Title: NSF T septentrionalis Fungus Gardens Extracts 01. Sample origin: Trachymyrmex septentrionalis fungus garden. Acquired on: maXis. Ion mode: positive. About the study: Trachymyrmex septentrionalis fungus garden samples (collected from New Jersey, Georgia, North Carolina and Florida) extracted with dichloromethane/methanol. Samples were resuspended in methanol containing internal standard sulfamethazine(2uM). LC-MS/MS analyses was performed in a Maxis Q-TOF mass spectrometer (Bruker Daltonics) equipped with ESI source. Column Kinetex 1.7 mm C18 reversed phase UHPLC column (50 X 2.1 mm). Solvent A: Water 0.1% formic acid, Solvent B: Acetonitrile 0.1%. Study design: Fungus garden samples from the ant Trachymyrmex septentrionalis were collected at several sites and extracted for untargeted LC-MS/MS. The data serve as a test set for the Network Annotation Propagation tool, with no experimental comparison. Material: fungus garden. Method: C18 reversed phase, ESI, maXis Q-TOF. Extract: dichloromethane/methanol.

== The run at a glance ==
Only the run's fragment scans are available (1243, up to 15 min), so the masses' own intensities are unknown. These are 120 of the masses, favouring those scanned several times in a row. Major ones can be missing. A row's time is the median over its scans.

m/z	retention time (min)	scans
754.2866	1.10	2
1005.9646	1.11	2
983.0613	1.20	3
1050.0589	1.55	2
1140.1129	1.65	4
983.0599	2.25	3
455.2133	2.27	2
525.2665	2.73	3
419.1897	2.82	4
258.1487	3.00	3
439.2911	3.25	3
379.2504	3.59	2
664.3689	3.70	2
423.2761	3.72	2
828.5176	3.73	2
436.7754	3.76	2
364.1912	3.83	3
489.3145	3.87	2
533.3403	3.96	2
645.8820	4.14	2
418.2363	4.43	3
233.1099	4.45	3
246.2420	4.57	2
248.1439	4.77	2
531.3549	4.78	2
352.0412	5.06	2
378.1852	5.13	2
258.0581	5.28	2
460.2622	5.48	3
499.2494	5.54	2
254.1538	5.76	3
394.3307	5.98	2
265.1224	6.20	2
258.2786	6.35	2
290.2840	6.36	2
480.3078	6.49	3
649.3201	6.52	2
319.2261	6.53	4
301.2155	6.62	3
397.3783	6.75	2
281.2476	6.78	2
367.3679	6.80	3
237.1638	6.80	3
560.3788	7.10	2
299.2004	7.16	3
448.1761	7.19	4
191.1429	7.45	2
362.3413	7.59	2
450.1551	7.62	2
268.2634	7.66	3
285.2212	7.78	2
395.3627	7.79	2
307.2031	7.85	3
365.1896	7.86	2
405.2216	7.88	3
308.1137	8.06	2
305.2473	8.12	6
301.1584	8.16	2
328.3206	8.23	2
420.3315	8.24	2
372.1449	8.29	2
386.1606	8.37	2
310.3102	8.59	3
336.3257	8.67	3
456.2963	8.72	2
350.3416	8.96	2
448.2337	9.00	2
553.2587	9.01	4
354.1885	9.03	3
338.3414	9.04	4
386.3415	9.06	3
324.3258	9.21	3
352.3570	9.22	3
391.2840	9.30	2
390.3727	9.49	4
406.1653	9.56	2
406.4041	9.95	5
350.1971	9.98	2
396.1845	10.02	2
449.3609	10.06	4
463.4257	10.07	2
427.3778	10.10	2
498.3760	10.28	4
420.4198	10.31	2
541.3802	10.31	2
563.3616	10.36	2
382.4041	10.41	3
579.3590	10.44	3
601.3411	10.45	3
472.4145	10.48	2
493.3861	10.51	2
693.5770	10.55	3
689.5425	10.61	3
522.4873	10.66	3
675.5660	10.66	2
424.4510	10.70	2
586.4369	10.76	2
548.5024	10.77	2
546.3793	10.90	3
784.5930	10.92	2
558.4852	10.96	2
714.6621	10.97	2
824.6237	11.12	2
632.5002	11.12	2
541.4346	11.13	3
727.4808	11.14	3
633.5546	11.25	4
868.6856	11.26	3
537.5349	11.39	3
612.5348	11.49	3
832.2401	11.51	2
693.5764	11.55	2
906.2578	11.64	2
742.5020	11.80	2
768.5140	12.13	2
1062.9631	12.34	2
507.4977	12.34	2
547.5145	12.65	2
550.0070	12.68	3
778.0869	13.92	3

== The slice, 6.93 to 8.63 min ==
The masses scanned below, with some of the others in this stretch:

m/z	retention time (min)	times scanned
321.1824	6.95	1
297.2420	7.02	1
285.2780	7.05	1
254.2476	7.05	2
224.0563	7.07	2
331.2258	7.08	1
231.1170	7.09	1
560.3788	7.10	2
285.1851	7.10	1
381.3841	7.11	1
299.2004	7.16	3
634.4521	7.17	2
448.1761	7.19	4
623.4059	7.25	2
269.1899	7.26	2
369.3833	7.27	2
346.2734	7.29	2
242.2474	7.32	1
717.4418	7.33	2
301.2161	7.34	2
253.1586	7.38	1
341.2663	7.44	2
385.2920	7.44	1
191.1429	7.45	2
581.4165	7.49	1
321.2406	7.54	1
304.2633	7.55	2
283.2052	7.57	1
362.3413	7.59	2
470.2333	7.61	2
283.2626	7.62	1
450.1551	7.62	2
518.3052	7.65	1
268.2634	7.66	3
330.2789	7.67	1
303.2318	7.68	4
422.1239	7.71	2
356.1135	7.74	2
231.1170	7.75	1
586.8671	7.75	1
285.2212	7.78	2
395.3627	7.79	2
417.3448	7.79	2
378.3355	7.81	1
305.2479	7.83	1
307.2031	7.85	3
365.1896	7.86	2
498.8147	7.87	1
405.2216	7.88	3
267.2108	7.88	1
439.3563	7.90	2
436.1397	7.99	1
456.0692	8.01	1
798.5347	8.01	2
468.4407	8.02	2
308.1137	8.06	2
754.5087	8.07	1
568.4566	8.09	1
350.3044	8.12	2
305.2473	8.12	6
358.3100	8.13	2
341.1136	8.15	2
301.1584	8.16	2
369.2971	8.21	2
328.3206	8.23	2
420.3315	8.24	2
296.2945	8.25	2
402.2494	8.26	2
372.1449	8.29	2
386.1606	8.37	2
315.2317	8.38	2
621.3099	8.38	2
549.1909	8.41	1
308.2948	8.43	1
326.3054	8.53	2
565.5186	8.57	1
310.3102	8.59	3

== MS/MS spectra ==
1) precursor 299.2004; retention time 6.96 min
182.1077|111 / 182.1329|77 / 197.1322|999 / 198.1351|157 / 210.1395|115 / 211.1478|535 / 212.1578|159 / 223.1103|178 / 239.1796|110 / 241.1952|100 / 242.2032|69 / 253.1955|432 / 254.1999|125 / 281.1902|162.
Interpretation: Ion formula C20H27O2+; adduct and structure open. Estimated probability 0.97.
Peaks: m/z 197.1322 C15H17+ | m/z 210.1395 C16H18+• | m/z 211.1478 C16H19+ (loss of C4H8O2) | m/z 239.1796 C18H23+ (loss of C2H4O2) | m/z 241.1952 C18H25+ (loss of C2H2O2) | m/z 253.1955 C19H25+ (loss of CH2O2) | m/z 281.1902 C20H25O+ (loss of H2O)

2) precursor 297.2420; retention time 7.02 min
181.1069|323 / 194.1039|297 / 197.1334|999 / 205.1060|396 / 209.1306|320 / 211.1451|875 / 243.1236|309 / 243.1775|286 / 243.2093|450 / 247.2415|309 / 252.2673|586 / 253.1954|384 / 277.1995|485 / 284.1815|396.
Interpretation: Tentative composition C18H33O3+. Some main peaks are unassigned, so the spectrum may be mixed.

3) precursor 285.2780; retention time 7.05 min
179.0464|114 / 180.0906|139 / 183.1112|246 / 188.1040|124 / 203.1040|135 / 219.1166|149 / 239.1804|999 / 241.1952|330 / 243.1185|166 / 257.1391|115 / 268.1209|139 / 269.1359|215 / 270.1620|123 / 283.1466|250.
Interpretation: Tentative composition C18H37O2+. Some main peaks are unassigned, so the spectrum may be mixed.

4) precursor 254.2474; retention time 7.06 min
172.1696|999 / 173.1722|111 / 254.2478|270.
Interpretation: Ion formula C16H32NO+; adduct and structure open. A better scan would help confirm this. Estimated probability 0.96.
Ranked candidates for C16H31NO [M+H]+: N-cyclohexyldecanamide, CCCCCCCCCC(=O)NC1CCCCC1: 18% | other: 82%
Peaks: m/z 172.1696 C10H22NO+ (loss of C6H10) | m/z 254.2478 precursor

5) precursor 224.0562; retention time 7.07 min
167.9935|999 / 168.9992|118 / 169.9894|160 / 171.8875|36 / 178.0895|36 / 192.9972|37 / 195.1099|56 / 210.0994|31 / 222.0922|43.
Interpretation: Likely formula C11H13NS2 ([M+H]+, ion C11H14NS2+). Estimated probability 0.89. Class: Benzothiazoles. A better scan would help confirm this.
Ranked candidates for C11H13NS2 [M+H]+: 2-tert-butylsulfanyl-1,3-benzothiazole, CC(C)(C)Sc1nc2ccccc2s1: 17% | Butylcaptax, CCCCSc1nc2ccccc2s1: 5% | 2-butan-2-ylsulfanyl-1,3-benzothiazole, CCC(C)Sc1nc2ccccc2s1: 3% | other: 75%
Peaks: m/z 167.9935 C7H6NS2+ (loss of C4H8)

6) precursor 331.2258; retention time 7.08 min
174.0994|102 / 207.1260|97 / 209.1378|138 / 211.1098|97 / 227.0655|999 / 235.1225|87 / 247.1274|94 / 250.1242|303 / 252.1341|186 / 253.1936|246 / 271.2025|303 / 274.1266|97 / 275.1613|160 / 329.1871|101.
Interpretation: Tentative composition C21H31O3+. A better scan would help confirm this. Some main peaks are unassigned, so the spectrum may be mixed.

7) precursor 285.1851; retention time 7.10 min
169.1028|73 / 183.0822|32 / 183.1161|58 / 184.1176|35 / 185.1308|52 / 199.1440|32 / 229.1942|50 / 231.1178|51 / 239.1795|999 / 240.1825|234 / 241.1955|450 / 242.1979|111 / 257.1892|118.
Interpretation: Ion formula C19H25O2+; adduct and structure open. A better scan would help confirm this. Estimated probability 0.97.
Peaks: m/z 183.1161 C14H15+ | m/z 229.1942 C17H25+ (loss of C2O2) | m/z 239.1795 C18H23+ (loss of CH2O2) | m/z 241.1955 C18H25+ (loss of CO2) | m/z 257.1892 C18H25O+ (loss of CO)

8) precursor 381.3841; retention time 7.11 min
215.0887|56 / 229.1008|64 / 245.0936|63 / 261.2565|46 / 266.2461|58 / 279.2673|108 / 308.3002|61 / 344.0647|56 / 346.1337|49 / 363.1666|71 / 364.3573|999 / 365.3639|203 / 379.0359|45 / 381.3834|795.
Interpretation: Likely formula C24H48N2O ([M+H]+, ion C24H49N2O+). Estimated probability 0.98.
Peaks: m/z 279.2673 C19H35O+ | m/z 364.3573 C24H46NO+ (loss of NH3) | m/z 381.3834 precursor

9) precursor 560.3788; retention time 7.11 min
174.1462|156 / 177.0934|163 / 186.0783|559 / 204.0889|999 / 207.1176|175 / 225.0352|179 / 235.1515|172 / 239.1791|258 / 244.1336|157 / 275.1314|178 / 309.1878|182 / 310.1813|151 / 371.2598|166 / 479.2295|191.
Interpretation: Tentative composition C29H54NO9+. A better scan would help confirm this.

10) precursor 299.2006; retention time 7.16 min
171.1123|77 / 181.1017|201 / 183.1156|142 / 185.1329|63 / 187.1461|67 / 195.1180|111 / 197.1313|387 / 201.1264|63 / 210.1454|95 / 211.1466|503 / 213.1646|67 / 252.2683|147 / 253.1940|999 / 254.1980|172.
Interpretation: Ion formula C20H27O2+; adduct and structure open. A better scan would help confirm this.

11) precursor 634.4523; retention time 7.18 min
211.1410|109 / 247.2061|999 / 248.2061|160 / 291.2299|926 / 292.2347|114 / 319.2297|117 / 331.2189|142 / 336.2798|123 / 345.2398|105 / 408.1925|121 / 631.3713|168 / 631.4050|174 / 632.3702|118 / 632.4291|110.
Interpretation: Tentative composition C33H64NO10+. A better scan would help confirm this.

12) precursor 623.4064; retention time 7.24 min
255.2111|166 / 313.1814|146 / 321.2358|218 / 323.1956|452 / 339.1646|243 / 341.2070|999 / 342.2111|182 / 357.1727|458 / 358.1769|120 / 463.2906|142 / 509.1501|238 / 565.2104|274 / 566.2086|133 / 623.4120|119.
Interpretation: Ion formula C40H56NaO4+; adduct and structure open. A better scan would help confirm this. Some main peaks are unassigned, so the spectrum may be mixed.

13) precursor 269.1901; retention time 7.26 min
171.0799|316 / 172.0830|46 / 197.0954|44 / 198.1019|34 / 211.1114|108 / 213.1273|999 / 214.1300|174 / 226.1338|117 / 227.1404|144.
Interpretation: Tentative composition C19H25O+. May be an in-source fragment. Estimated probability 0.71.
Peaks: m/z 171.0799 C12H11O+ (loss of C7H14) | m/z 197.0954 C14H13O+ (loss of C5H12) | m/z 211.1114 C15H15O+ (loss of C4H10) | m/z 213.1273 C15H17O+ (loss of C4H8)

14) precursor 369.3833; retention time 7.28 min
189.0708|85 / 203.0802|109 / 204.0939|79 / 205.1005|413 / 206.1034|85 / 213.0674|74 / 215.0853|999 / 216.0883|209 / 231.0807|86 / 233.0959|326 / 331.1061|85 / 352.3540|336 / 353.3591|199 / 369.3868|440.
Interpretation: Tentative composition C23H49N2O+. Some main peaks are unassigned, so the spectrum may be mixed.

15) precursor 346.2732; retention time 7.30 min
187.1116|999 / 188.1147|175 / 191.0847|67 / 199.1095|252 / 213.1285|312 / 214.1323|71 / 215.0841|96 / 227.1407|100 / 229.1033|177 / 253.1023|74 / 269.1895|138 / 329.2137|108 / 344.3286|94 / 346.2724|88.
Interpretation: Ion formula C22H36NO2+; adduct and structure open. Estimated probability 0.95.
Peaks: m/z 187.1116 C13H15O+ | m/z 269.1895 C19H25O+ | m/z 346.2724 precursor

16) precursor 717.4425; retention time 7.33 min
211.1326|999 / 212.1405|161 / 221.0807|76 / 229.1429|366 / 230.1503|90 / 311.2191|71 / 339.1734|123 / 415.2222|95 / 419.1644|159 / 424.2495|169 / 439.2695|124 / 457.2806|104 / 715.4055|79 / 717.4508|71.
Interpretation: Tentative composition C37H65O13+. A better scan would help confirm this. Estimated probability 0.80.
Peaks: m/z 211.1326 C12H19O3+ | m/z 221.0807 C12H13O4+ | m/z 229.1429 C12H21O4+ | m/z 339.1734 C25H23O+ | m/z 439.2695 C24H39O7+ | m/z 457.2806 C24H41O8+

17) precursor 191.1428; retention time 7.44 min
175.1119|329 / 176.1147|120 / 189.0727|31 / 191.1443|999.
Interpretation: Likely formula C13H18O ([M+H]+, ion C13H19O+). A better scan would help confirm this. Estimated probability 0.85.
Ranked candidates for C13H18O [M+H]+: 1-(4-pentylphenyl)ethanone, CCCCCc1ccc(C(C)=O)cc1: 28% | other: 72%
Peaks: m/z 175.1119 C12H15O+ (loss of CH4) | m/z 191.1443 precursor

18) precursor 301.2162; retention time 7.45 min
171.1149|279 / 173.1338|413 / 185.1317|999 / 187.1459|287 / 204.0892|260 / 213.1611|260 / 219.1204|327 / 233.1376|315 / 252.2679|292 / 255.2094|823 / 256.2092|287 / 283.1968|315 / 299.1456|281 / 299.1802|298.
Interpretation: Ion formula C20H29O2+; adduct and structure open. Some main peaks are unassigned, so the spectrum may be mixed.

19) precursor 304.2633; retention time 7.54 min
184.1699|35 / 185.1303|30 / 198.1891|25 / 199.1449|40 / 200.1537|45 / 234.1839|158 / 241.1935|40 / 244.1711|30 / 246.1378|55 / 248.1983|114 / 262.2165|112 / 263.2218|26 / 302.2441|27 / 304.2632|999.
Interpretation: Tentative composition C20H34NO+.

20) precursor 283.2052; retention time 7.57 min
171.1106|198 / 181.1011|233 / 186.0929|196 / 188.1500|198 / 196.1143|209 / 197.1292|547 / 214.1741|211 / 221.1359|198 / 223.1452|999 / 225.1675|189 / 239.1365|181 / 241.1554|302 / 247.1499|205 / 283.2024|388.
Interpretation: Tentative composition C20H27O+. Some main peaks are unassigned, so the spectrum may be mixed.

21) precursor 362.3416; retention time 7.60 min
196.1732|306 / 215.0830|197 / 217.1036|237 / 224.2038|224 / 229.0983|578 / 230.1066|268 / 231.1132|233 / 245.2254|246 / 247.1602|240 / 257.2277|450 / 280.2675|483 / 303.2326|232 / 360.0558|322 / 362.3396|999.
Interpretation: Tentative composition C24H44NO+. Some main peaks are unassigned, so the spectrum may be mixed.

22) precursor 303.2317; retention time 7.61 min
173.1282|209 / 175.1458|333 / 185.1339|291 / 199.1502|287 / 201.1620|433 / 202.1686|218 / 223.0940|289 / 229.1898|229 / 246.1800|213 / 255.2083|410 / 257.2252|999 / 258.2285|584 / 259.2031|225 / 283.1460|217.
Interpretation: Ion formula C20H31O2+; adduct and structure open. Some main peaks are unassigned, so the spectrum may be mixed.

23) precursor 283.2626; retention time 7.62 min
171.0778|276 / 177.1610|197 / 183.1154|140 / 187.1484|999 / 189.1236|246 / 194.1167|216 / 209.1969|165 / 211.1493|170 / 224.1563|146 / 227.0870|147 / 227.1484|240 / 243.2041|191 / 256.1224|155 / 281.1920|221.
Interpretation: Tentative composition C18H35O2+. Some main peaks are unassigned, so the spectrum may be mixed.

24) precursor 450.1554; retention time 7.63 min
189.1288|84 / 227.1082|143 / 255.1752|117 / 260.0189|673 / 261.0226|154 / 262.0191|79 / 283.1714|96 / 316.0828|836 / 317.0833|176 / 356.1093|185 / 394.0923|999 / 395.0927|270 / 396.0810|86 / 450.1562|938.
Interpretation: Tentative composition C26H28NO2S2+. Estimated probability 0.71.
Peaks: m/z 255.1752 C18H23O+ | m/z 260.0189 C13H10NOS2+ | m/z 316.0828 C17H18NOS2+ | m/z 356.1093 C23H18NOS+ | m/z 394.0923 C22H20NO2S2+ (loss of C4H8) | m/z 450.1562 precursor

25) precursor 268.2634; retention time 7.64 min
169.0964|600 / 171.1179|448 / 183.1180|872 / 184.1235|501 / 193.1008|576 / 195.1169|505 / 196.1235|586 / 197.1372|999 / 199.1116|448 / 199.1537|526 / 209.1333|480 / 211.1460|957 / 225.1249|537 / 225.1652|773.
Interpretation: Tentative composition C17H34NO+. Some main peaks are unassigned, so the spectrum may be mixed.

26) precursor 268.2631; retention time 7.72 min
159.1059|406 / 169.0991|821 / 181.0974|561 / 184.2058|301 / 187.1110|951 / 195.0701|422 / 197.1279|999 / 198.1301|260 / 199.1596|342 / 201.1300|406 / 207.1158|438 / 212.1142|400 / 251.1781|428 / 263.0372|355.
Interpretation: Tentative composition C17H34NO+. Some main peaks are unassigned, so the spectrum may be mixed.

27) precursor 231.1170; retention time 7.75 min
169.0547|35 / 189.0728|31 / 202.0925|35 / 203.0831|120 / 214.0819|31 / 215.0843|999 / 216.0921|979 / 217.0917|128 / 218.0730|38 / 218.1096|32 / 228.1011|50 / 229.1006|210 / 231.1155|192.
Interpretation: Ion formula C18H15+; adduct and structure open. Estimated probability 1.00.
Peaks: m/z 215.0843 C17H11+ (loss of CH4) | m/z 216.0921 C17H12+• | m/z 231.1155 precursor

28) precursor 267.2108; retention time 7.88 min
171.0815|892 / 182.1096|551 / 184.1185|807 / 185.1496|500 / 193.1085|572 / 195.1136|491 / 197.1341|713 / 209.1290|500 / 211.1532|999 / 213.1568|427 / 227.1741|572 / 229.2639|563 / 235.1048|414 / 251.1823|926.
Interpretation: Tentative composition C20H27+. A better scan would help confirm this. Some main peaks are unassigned, so the spectrum may be mixed.

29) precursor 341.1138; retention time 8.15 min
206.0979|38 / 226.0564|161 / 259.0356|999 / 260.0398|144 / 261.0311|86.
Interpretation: Likely formula C19H20N2S2 ([M+H]+, ion C19H21N2S2+). Estimated probability 0.98. Class: Benzothiazoles.
Peaks: m/z 226.0564 C13H10N2S+• | m/z 259.0356 C13H11N2S2+ (loss of C6H10)

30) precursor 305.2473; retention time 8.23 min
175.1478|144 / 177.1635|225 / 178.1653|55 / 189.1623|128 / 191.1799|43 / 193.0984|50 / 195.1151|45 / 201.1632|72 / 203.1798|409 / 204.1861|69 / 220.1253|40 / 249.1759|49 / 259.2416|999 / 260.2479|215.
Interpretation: Likely formula C20H32O2 ([M+H]+, ion C20H33O2+). Estimated probability 0.95.
Ranked candidates for C20H32O2 [M+H]+: 8(14)-Abietenic acid, CC(C)C1C=C2CCC3C(C)(C(=O)O)CCCC3(C)C2CC1: 31% | Dihydroisopimaric acid, CCC1(C)CCC2C(=CCC3C(C)(C(=O)O)CCCC23C)C1: 9% | C=CC(C)CCC1(C)C(C)CCC2C3(C)CCCC21OC3=O: 3% | other: 57%
Peaks: m/z 175.1478 C13H19+ | m/z 177.1635 C13H21+ | m/z 191.1799 C14H23+ | m/z 201.1632 C15H21+ | m/z 203.1798 C15H23+ | m/z 259.2416 C19H31+ (loss of CH2O2)

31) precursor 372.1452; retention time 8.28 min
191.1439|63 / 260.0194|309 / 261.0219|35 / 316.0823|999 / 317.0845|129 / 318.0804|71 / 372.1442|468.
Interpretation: Likely formula C21H25NOS2 ([M+H]+, ion C21H26NOS2+). Estimated probability 0.93. Class: Benzothiazoles.
Ranked candidates for C21H25NOS2 [M+H]+: CC(C)(C)c1cc(Sc2nc3ccccc3s2)cc(C(C)(C)C)c1O (in silico): 19% | CC(C)(C)c1cc(Sc2nc3ccccc3s2)c(O)c(C(C)(C)C)c1 (in silico): 4% | other: 77%
Peaks: m/z 260.0194 C13H10NOS2+ | m/z 316.0823 C17H18NOS2+ (loss of C4H8) | m/z 372.1442 precursor

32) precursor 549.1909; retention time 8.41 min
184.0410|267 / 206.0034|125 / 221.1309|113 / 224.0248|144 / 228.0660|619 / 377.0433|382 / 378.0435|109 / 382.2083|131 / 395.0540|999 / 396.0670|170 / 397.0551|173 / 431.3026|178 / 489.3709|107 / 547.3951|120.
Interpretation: Best formula C25H22F2N10O3 as [M+H]+; not identified further.
Peaks: m/z 184.0410 C8H7FNO3+ | m/z 228.0660 C13H10NO3+

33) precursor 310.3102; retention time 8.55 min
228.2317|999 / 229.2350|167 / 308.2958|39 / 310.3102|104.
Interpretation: Likely formula C20H39NO ([M+H]+, ion C20H40NO+). Estimated probability 0.92.
Ranked candidates for C20H39NO [M+H]+: N-cyclohexyltetradecanamide, CCCCCCCCCCCCCC(=O)NC1CCCCC1: 16% | other: 84%
Peaks: m/z 228.2317 C14H30NO+ (loss of C6H10) | m/z 310.3102 precursor

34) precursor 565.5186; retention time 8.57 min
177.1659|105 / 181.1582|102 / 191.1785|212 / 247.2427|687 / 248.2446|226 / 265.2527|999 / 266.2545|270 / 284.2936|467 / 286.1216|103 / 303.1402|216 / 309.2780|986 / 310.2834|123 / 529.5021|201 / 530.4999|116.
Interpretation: Ion formula C36H69O4+; adduct and structure open. Estimated probability 1.00. Class: Fatty Acyls.
Peaks: m/z 181.1582 C12H21O+ | m/z 191.1785 C14H23+ | m/z 247.2427 C18H31+ | m/z 265.2527 C18H33O+ | m/z 309.2780 C20H37O2+

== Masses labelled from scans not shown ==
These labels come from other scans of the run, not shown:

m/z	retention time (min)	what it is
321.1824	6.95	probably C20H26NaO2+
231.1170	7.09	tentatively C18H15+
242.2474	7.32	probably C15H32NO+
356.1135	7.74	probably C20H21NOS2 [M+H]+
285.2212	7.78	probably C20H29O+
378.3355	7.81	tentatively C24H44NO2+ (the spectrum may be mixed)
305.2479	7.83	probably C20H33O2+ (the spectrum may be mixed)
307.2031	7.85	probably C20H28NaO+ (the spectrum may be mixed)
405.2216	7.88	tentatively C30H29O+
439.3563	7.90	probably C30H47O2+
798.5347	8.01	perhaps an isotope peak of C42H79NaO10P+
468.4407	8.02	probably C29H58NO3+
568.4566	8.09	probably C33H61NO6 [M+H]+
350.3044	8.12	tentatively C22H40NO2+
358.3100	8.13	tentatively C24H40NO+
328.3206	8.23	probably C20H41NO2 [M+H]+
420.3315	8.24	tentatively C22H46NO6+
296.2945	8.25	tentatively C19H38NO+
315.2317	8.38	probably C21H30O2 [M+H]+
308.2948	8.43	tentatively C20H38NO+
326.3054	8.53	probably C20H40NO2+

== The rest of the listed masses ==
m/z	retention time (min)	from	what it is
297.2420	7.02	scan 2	tentatively C18H33O3+ (the spectrum may be mixed)
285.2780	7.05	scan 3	tentatively C18H37O2+ (the spectrum may be mixed)
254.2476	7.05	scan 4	probably C16H32NO+
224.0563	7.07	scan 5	probably C11H13NS2 [M+H]+
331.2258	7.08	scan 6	tentatively C21H31O3+ (the spectrum may be mixed)
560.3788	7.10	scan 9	tentatively C29H54NO9+
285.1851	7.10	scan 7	probably C19H25O2+
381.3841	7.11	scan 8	probably C24H48N2O [M+H]+
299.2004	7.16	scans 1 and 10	C20H27O2+
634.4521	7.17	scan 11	tentatively C33H64NO10+
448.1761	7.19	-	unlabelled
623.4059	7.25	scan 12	probably C40H56NaO4+ (the spectrum may be mixed)
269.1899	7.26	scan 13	tentatively C19H25O+
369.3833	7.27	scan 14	tentatively C23H49N2O+ (the spectrum may be mixed)
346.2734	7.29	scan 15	C22H36NO2+
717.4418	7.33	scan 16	tentatively C37H65O13+
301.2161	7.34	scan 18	probably C20H29O2+ (the spectrum may be mixed)
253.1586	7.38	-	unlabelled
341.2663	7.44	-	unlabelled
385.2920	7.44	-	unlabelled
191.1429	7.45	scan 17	probably C13H18O [M+H]+
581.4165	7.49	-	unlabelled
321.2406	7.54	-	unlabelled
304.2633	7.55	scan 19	tentatively C20H34NO+
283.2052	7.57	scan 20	tentatively C20H27O+ (the spectrum may be mixed)
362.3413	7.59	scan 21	tentatively C24H44NO+ (the spectrum may be mixed)
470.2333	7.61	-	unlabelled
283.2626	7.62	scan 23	tentatively C18H35O2+ (the spectrum may be mixed)
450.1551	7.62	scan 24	tentatively C26H28NO2S2+
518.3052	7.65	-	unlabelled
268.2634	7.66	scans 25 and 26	tentatively C17H34NO+ (the spectrum may be mixed)
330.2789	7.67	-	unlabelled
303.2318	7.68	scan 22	probably C20H31O2+ (the spectrum may be mixed)
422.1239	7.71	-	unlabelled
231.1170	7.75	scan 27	C18H15+
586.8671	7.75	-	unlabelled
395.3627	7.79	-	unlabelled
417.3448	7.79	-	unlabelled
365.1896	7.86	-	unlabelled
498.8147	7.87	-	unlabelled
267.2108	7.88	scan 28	tentatively C20H27+ (the spectrum may be mixed)
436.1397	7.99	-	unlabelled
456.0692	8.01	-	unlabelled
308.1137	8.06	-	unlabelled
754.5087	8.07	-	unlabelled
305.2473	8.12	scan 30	probably C20H32O2 [M+H]+
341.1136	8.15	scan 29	probably C19H20N2S2 [M+H]+
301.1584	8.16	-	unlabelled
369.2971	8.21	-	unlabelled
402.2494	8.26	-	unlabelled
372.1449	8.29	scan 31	probably C21H25NOS2 [M+H]+
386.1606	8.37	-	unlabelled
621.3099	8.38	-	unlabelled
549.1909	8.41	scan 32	probably C25H22F2N10O3 [M+H]+
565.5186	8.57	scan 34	C36H69O4+
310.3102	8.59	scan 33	probably C20H39NO [M+H]+